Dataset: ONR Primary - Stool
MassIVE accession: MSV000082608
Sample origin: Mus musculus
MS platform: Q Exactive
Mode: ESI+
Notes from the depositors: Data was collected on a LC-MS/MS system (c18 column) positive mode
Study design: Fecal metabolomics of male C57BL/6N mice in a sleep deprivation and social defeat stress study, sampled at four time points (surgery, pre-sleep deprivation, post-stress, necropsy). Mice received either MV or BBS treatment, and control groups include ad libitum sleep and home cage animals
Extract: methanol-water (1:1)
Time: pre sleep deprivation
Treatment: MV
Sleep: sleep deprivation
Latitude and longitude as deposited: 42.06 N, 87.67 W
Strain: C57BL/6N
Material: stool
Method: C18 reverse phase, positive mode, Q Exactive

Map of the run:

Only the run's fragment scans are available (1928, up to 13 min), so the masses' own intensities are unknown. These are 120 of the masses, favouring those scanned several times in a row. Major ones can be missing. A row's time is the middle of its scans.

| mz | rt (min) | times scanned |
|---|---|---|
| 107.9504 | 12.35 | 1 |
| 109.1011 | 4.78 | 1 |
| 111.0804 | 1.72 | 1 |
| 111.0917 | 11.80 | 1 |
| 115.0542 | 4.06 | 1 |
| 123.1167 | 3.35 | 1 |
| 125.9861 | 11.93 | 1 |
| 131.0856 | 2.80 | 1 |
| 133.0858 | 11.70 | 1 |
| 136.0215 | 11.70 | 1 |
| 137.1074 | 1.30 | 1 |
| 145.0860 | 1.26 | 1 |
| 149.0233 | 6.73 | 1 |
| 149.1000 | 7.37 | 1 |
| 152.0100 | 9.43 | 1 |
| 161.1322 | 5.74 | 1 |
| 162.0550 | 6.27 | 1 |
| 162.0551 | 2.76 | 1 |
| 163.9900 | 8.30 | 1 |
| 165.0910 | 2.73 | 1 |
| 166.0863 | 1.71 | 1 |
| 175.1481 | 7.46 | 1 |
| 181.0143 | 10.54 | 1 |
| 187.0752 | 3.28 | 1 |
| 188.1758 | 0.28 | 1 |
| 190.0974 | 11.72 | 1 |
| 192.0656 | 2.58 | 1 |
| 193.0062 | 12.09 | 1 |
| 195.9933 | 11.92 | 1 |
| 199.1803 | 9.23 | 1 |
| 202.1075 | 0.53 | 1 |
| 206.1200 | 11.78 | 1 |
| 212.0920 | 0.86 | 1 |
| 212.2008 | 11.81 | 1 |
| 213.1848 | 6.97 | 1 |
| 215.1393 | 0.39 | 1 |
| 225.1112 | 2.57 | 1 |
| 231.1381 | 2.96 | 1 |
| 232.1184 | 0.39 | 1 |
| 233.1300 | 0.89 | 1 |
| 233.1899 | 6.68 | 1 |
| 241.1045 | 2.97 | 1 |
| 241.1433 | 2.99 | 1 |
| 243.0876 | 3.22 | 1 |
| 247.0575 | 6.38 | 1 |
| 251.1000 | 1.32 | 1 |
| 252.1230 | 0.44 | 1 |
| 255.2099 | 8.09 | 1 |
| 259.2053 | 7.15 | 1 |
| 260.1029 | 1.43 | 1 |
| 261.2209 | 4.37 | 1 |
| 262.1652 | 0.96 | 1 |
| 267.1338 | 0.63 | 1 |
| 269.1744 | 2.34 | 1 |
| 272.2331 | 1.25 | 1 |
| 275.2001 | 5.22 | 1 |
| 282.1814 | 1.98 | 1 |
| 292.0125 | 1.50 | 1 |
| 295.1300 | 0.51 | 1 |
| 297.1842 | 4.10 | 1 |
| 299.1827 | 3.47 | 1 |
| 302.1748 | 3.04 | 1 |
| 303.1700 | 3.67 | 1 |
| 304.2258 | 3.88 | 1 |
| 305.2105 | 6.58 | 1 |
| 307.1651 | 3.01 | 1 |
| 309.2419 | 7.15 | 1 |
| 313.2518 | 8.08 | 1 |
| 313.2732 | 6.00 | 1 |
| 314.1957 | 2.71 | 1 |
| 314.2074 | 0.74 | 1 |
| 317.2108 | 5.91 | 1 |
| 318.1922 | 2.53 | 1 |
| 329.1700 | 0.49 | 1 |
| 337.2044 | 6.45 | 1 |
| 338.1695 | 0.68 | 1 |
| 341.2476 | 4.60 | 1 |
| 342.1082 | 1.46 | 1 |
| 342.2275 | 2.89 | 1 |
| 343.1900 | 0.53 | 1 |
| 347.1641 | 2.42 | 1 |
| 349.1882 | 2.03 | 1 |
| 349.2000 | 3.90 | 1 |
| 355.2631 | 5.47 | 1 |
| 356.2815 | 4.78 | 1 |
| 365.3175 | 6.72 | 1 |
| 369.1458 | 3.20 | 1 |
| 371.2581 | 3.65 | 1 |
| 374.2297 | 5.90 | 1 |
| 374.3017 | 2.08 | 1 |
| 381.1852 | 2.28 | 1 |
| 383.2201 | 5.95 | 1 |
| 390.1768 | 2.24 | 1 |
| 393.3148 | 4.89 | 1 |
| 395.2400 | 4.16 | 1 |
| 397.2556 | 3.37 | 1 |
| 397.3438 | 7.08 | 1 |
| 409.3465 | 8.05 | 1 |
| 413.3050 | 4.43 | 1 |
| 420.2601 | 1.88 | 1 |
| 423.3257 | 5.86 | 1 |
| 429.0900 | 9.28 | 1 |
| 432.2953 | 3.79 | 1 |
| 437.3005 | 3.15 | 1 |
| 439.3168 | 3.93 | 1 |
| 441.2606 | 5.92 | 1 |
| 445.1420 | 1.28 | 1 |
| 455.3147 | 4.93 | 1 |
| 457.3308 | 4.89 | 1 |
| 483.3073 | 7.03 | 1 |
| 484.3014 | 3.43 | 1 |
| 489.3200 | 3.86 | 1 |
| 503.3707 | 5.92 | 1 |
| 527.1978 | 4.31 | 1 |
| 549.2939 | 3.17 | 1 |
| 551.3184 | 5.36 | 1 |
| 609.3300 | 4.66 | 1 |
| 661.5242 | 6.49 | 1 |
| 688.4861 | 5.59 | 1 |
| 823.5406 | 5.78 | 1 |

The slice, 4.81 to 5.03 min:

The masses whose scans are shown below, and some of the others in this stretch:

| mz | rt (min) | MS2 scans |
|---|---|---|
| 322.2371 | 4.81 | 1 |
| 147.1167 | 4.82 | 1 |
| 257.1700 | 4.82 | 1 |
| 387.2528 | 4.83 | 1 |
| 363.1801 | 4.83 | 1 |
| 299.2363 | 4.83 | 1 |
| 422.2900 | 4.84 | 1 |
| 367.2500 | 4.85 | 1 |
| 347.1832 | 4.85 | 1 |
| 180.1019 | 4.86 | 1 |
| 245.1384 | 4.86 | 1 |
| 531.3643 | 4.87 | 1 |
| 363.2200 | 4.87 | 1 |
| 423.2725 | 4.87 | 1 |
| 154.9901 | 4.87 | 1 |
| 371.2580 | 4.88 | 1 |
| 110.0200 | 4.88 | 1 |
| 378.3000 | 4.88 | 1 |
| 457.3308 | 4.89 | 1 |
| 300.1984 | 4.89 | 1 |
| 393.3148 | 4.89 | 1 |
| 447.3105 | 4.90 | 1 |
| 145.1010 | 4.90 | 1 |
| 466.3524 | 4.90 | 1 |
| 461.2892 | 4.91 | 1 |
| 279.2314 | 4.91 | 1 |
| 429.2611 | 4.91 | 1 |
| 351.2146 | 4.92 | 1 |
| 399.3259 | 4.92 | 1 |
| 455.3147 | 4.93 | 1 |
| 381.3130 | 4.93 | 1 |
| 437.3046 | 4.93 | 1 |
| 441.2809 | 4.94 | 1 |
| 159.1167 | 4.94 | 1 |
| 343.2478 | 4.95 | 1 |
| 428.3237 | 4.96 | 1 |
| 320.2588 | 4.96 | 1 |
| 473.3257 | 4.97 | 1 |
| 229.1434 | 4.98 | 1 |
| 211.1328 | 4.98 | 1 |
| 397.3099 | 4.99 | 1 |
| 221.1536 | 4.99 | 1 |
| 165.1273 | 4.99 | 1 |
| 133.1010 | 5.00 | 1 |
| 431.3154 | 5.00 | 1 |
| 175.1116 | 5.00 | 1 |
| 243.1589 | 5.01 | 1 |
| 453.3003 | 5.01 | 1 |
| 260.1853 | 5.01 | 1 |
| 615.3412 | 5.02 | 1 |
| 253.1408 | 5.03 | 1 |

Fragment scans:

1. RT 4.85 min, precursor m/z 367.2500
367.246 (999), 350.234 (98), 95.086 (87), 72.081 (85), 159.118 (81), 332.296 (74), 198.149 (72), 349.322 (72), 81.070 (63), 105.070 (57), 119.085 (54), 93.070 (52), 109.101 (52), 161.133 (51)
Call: Ion formula probably C21H35O5+.

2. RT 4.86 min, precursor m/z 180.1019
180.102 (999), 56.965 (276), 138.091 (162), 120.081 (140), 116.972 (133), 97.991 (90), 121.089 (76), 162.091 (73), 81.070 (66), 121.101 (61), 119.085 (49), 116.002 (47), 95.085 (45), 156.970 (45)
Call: Precursor loses H2O to 162.091, C2H2O to 138.091, C2H4O2 to 120.081. Assigned ions: 162.091 C10H12NO+, 138.091 C8H12NO+, 120.081 C8H10N+. Ion formula C10H14NO2+; adduct and structure open.

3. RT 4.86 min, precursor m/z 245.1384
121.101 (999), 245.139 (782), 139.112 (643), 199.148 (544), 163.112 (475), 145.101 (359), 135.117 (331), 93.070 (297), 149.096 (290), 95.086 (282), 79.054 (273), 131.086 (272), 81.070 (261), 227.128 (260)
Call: Precursor loses H2O to 227.128. Peaks explained: 139.112 C9H15O+, 121.101 C9H13+. Likely formula C12H20O5 ([M+H]+, ion C12H21O5+).
Ranked candidates for C12H20O5 [M+H]+:
- Pandangolide 1a, CC1CCCCCC(O)C(=O)C(O)CC(=O)O1: 4%
- 6-[5-(carboxymethyl)oxolan-2-yl]hexanoic acid, O=C(O)CCCCCC1CCC(CC(=O)O)O1: 4%
- O=C(O)CCCCCCCC1OC(=O)CC1O: 3%
- something else: 89%

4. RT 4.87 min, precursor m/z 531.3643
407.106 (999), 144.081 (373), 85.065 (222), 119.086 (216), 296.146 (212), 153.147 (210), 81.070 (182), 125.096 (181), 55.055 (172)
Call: Ion formula probably C30H52NaO6+. This scan alone may not settle the call.

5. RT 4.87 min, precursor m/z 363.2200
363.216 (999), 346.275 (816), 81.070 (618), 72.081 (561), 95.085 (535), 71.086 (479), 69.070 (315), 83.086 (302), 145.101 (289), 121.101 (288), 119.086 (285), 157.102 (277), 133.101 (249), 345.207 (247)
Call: Small ions: 95.085 C7H11+, 81.070 C6H9+, 72.081 C4H10N+, 71.086 C5H11+, 69.070 C5H9+. No formula scored well. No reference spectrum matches.

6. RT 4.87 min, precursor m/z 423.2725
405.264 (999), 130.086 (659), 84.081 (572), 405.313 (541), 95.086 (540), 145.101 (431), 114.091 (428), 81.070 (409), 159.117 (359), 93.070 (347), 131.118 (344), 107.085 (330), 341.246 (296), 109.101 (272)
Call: Small ions: 145.101 C11H13+, 130.086 C6H12NO2+, 114.091 C6H12NO+, 95.086 C7H11+, 84.081 C5H10N+. Often a marker: 84.081 (lysine or pipecolate immonium); isomers are possible. No formula scored well. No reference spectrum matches.

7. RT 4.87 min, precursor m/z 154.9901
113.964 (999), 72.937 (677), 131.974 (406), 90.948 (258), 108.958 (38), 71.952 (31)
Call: Likely inorganic or metal-containing ion.

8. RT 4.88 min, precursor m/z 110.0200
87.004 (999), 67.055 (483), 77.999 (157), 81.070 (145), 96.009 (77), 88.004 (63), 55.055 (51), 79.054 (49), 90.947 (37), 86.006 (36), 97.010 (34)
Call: No formula scored well. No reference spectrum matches.

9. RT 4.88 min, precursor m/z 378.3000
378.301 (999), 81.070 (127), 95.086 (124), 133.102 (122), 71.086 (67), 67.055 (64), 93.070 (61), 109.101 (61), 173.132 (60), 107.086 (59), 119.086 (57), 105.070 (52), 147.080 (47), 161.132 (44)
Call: Assigned ions: 95.086 C7H11+, 81.070 C6H9+. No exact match. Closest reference: rosiptor, C=C1CCC2C(CN)C(C3(C)CCC(O)CC3CO)CCC12C ([M+H]+ 322.2741), shifted by +56.0262 (+C3H4O). So [M+H]+ of C23H39NO3. Treat the relationship as a lead only.

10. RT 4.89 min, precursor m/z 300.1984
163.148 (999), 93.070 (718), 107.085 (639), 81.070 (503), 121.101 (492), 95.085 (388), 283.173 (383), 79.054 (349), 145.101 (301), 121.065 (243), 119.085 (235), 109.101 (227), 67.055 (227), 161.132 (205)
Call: Assigned ions: 163.148 C12H19+, 107.085 C8H11+, 93.070 C7H9+. Ion formula C16H30NO2S+; adduct and structure open.

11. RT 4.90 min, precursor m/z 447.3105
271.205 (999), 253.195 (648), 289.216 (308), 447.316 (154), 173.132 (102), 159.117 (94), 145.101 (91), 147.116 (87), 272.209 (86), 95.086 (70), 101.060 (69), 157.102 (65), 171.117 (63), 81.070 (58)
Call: Peaks explained: 289.216 C19H29O2+, 271.205 C19H27O+, 253.195 C19H25+, 173.132 C13H17+. Ion formula C27H43O5+; adduct and structure open. Class: Steroids and steroid derivatives.

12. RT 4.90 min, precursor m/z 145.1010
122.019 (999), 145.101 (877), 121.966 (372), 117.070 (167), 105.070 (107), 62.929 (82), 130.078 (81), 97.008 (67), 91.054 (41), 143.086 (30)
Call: Precursor loses C2H4 to 117.070. Ion formula C11H13+; adduct and structure open. This scan alone may not settle the call. Much of the strong signal is not assigned to this ion.

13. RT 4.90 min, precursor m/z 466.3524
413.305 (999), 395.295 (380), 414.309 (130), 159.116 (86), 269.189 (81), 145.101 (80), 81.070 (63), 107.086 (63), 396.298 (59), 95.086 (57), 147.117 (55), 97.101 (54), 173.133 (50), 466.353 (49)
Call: Assigned ions: 413.305 C27H41O3+, 395.295 C27H39O2+, 159.116 C12H15+, 145.101 C11H13+, 107.086 C8H11+, 81.070 C6H9+. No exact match. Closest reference: trihydroxycholestanoic acid, CC(CCCC(C)C1CCC2C3C(O)CC4CC(O)CCC4(C)C3CC(O)C12C)C(=O)O ([M+NH4]+ 468.3684), shifted by -2.0157 (-H2). That gives C27H44O5 ([M+NH4]+). Most simply two fewer hydrogens (one more ring or double bond), position undetermined. The link is tentative.

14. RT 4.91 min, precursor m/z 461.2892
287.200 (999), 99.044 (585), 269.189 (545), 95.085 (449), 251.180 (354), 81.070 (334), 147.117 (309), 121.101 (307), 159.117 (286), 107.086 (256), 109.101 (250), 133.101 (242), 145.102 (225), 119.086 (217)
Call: Assigned product ions: 287.200 C19H27O2+, 269.189 C19H25O+, 99.044 C5H7O2+, 95.085 C7H11+. Ion formula C27H41O6+; adduct and structure open. Class: Steroids and steroid derivatives.

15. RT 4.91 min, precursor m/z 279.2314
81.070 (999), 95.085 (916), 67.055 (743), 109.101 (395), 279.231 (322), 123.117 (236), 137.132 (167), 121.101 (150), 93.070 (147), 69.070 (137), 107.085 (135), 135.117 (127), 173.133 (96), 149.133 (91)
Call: Peaks explained: 95.085 C7H11+, 81.070 C6H9+. Ion formula C18H31O2+; adduct and structure open. Class: Fatty Acyls.

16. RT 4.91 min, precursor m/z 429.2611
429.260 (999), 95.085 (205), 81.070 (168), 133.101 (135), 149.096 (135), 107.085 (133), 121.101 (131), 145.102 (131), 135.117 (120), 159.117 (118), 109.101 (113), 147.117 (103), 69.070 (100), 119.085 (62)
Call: Peaks explained: 95.085 C7H11+, 81.070 C6H9+. Likely formula C24H38O5 ([M+Na]+, ion C24H38NaO5+).

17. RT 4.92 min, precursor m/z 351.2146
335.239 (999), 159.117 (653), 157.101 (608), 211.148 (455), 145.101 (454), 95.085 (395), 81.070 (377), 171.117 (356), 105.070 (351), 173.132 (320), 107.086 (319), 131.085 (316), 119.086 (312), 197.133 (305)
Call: Ion formula probably C20H31O5+.

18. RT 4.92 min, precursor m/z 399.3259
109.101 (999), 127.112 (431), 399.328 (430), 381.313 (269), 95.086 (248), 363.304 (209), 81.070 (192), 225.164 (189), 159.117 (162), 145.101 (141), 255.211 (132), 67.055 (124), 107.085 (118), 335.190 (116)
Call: Peaks explained: 127.112 C8H15O+, 109.101 C8H13+. Ion formula C27H43O2+; adduct and structure open. Class: Steroids and steroid derivatives.
Ranked candidates:
- CC(CCC1OC1(C)C)C1CCC2C3=CC=C4CC(O)CCC4(C)C3CCC21C as [M+H]+: 6%
- CC(C)CCC(O)C(C)(O)C1CCC2C3=CC=C4CC(O)CCC4(C)C3CCC21C as [M+H-H2O]+: 5%
- something else: 89%

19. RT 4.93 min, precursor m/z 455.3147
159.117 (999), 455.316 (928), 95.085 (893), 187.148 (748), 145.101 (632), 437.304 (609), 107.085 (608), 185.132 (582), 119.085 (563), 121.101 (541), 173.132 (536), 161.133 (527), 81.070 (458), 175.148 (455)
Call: Fragments: 187.148 C14H19+, 159.117 C12H15+, 95.085 C7H11+. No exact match. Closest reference: Asiatic Acid, CC1CCC2(C(=O)O)CCC3(C)C(=CCC4C5(C)CC(O)C(O)C(C)(CO)C5CCC43C)C2C1C ([M+H-H2O]+ 471.3469), shifted by -16.0313 (-CH4). Ion formula C29H43O4+. The link is tentative.

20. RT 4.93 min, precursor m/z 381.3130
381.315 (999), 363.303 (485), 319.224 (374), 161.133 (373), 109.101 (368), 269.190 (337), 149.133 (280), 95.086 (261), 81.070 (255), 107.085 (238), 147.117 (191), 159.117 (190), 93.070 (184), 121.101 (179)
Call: Precursor loses H2O to 363.303. Assigned ions: 363.303 C27H39+, 269.190 C19H25O+, 161.133 C12H17+, 149.133 C11H17+, 109.101 C8H13+, 95.086 C7H11+. Ion formula probably C27H41O+.

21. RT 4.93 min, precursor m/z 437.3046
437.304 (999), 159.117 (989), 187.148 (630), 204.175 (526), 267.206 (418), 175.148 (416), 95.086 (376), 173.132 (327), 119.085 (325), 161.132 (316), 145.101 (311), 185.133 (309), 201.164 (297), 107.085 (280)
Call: Ion formula C29H41O3+; adduct and structure open. This ion alone may not settle the call.

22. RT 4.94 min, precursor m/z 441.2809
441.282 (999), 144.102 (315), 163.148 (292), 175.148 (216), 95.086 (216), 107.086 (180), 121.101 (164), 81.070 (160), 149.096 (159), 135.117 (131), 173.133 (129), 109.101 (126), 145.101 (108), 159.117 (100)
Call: Ion formula probably C20H43NO7P+. The selected precursor is its M+1 isotope peak.

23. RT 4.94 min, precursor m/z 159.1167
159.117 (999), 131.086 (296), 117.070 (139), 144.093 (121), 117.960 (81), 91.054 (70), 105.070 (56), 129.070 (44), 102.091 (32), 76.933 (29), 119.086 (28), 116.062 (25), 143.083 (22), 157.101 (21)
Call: Ion formula C12H15+; adduct and structure open.

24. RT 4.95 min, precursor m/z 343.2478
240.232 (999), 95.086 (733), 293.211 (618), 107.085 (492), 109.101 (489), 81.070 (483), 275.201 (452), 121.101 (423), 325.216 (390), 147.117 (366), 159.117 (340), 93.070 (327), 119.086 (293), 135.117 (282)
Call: Assigned product ions: 293.211 C18H29O3+, 109.101 C8H13+, 107.085 C8H11+, 95.086 C7H11+. Likely formula C19H34O5 ([M+H]+, ion C19H35O5+).

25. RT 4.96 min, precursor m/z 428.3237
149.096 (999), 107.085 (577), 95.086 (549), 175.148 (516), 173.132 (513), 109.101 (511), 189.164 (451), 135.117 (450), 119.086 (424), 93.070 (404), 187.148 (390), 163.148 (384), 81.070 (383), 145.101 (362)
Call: Ion formula probably C28H43O3+. The selected precursor is its M+1 isotope peak.

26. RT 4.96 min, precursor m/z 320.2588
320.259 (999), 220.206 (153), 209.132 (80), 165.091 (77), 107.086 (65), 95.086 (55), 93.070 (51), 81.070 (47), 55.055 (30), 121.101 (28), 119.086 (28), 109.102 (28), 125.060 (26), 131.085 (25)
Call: Fragments: 220.206 C15H26N+, 165.091 C10H13O2+. Likely formula C20H33NO2 ([M+H]+, ion C20H34NO2+).
Ranked candidates for C20H33NO2 [M+H]+:
- CC=C(C)C(=O)OC1CC2CCCC3CCCC(C)(C1CC)N32 (in silico): 15%
- something else: 85%

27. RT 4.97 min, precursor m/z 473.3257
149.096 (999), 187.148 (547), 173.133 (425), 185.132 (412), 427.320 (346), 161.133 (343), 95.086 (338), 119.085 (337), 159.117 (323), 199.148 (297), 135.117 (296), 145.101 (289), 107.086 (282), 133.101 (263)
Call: Assigned ions: 187.148 C14H19+, 173.133 C13H17+, 149.096 C10H13O+. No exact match. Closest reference: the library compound, C=C(C)C1CCC2(C(=O)O)CCC3(C)C(CCC4C5(C)CCC(=O)C(C)(C)C5C(O)CC43C)C12 ([M+H]+ 471.3469), shifted by +1.9793 (+O -CH2). So [M+H]+ of C29H44O5. The link is tentative.

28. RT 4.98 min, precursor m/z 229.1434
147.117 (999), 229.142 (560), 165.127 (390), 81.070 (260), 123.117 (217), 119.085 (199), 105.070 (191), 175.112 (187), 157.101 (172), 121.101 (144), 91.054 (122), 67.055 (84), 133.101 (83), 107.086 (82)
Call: Peaks explained: 165.127 C11H17O+, 147.117 C11H15+, 123.117 C9H15+, 119.085 C9H11+, 105.070 C8H9+, 81.070 C6H9+. Ion formula C12H21O4+; adduct and structure open.

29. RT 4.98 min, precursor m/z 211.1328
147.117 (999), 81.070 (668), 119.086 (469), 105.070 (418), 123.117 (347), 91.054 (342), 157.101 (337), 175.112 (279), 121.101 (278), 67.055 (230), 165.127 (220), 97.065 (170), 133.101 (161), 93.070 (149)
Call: Precursor loses 2 H2O to 175.112, CH2O2 to 165.127, 3 H2O to 157.101, CH2O2 + H2O to 147.117. Assigned ions: 147.117 C11H15+, 81.070 C6H9+. A weak lead: FA 12:2;O2, C12H20O4, [M+H-H2O]+.

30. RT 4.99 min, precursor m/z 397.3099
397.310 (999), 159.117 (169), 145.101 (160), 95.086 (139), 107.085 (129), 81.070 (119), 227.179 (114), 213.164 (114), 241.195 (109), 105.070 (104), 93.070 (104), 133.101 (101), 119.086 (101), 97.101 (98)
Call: Assigned product ions: 159.117 C12H15+, 145.101 C11H13+. Ion formula C27H41O2+; adduct and structure open. Class: Steroids and steroid derivatives.
Ranked candidates:
- 3beta,7alpha-Dihydroxy-5-cholestenoate, CC(CCCC(C)C1CCC2C3C(O)C=C4CC(O)CCC4(C)C3CCC12C)C(=O)O as [M+H-2H2O]+: 22%
- CC(CCCC(C)C1CCC2C3C=CC4=CC(O)CCC4(C)C3CCC12C)C(=O)O as [M+H-H2O]+: 4%
- 3beta,4beta-dihydroxycholest-5-en-26-oate, CC(CCCC(C)C1CCC2C3CC=C4C(O)C(O)CCC4(C)C3CCC12C)C(=O)O as [M+H-2H2O]+: 4%
- something else: 70%

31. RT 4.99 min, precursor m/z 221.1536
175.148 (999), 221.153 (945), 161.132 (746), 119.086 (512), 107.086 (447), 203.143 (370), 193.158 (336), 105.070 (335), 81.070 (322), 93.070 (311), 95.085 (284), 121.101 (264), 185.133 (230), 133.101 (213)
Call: Fragments: 175.148 C13H19+, 161.132 C12H17+, 119.086 C9H11+. Ion formula C14H21O2+; adduct and structure open.

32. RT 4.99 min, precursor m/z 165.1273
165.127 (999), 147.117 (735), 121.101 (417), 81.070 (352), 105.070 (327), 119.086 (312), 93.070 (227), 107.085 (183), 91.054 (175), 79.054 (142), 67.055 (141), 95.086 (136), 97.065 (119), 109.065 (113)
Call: Fragments: 147.117 C11H15+, 121.101 C9H13+, 81.070 C6H9+. Ion formula C11H17O+; adduct and structure open. Class: Organooxygen compounds. May be an in-source fragment.

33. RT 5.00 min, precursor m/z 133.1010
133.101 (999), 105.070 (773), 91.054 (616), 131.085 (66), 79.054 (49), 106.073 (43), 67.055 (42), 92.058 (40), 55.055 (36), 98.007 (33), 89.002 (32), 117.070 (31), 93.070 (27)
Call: Ion formula C10H13+; adduct and structure open.

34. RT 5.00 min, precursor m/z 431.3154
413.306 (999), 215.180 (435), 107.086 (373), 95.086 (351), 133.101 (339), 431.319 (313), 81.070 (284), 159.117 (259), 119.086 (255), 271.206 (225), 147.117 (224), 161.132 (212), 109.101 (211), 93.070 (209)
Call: Precursor loses H2O to 413.306. Fragment formulas: 413.306 C27H41O3+, 215.180 C16H23+, 133.101 C10H13+, 107.086 C8H11+, 95.086 C7H11+, 81.070 C6H9+. Likely CC(CCCC(CO)C(=O)O)C1CCC2C3C(O)CC4CC(O)CCC4(C)C3CC(O)C12C or a close isomer (C27H46O6, [M+H-2H2O]+). Class: Steroids and steroid derivatives.
Ranked candidates for C27H46O6 [M+H-2H2O]+:
- CC(CCCC(CO)C(=O)O)C1CCC2C3C(O)CC4CC(O)CCC4(C)C3CC(O)C12C: 31%
- CC(CCC(O)C(C)C(=O)O)C1CCC2C3C(O)CC4CC(O)CCC4(C)C3CC(O)C12C: 7%
- CC(CC(O)CC(C)C1CCC2C3C(O)CC4CC(O)CCC4(C)C3CC(O)C12C)C(=O)O: 4%
- something else: 58%

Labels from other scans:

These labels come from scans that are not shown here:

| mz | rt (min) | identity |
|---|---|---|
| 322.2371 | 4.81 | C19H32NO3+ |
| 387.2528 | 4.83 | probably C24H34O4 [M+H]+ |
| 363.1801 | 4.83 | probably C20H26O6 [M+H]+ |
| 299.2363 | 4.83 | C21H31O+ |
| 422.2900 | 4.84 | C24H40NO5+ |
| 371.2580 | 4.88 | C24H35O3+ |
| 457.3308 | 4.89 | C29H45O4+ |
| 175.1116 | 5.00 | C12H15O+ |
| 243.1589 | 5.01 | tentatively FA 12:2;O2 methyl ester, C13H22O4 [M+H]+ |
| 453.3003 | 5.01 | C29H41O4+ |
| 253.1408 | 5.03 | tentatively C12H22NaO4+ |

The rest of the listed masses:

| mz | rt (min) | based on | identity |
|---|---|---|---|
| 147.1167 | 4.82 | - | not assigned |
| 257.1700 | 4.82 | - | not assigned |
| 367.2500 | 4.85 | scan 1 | tentatively C21H35O5+ |
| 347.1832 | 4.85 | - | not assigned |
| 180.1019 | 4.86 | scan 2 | C10H14NO2+ |
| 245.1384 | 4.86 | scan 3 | probably C12H20O5 [M+H]+ |
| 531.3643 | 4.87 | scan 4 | tentatively C30H52NaO6+ |
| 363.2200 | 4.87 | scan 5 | not assigned |
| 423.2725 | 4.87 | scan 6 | not assigned |
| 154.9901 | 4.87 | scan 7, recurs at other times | probably an inorganic or metal-containing ion (perhaps background, or a peak's tail) |
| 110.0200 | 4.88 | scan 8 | not assigned |
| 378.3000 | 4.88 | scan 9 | probably C23H39NO3 [M+H]+ |
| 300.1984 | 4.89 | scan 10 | C16H30NO2S+ |
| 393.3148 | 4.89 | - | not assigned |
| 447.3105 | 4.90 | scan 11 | C27H43O5+ |
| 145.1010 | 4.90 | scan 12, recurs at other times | probably C11H13+ (the spectrum may be mixed) (perhaps background, or a peak's tail) |
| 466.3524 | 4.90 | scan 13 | probably C27H44O5 [M+NH4]+ |
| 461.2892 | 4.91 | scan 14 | C27H41O6+ |
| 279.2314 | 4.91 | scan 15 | C18H31O2+ |
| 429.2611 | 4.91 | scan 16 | probably C24H38O5 [M+Na]+ |
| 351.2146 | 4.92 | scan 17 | tentatively C20H31O5+ |
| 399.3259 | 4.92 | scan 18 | C27H43O2+ |
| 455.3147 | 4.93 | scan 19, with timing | probably [M+H-H2O]+ of the molecule that gives 473.3257 (C29H44O5) |
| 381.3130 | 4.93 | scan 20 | tentatively C27H41O+ |
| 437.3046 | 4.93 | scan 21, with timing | probably [M+H-2H2O]+ of the molecule that gives 473.3257 (C29H44O5) |
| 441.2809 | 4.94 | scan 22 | perhaps an isotope peak of C20H43NO7P+ |
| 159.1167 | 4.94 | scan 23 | C12H15+ |
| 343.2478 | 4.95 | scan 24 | probably C19H34O5 [M+H]+ |
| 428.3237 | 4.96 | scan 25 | perhaps an isotope peak of C28H43O3+ |
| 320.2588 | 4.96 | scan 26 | probably C20H33NO2 [M+H]+ |
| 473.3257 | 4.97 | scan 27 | probably C29H44O5 [M+H]+ |
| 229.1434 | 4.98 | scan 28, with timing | probably [M+H]+ of the molecule that gives 211.1328 (tentatively FA 12:2;O2) |
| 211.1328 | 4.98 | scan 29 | tentatively FA 12:2;O2, C12H20O4 [M+H-H2O]+ |
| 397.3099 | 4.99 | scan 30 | C27H41O2+ |
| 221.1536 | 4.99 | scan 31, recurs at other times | C14H21O2+ (perhaps background, or a peak's tail) |
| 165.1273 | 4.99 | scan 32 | C11H17O+ |
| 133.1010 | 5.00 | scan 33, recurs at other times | C10H13+ (perhaps background, or a peak's tail) |
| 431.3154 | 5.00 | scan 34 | likely CC(CCCC(CO)C(=O)O)C1CCC2C3C(O)CC4CC(O)CCC4(C)C3CC(O)C12C or an isomer, C27H46O6 [M+H-2H2O]+ |
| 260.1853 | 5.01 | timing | probably [M+NH4]+ of the molecule that gives 243.1589 (tentatively FA 12:2;O2 methyl ester) |
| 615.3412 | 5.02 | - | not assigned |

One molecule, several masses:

- At 4.97 min, 3 masses probably come from one molecule, C29H44O5: 473.3257 [M+H]+, 455.3147 [M+H-H2O]+ and 437.3046 [M+H-2H2O]+.
- At 4.98 min, 2 masses probably come from one molecule, tentatively FA 12:2;O2 (C12H20O4): 211.1328 [M+H-H2O]+ and 229.1434 [M+H]+.
- At 5.01 min, 2 masses probably come from one molecule, tentatively FA 12:2;O2 methyl ester (C13H22O4): 243.1589 [M+H]+ and 260.1853 [M+NH4]+.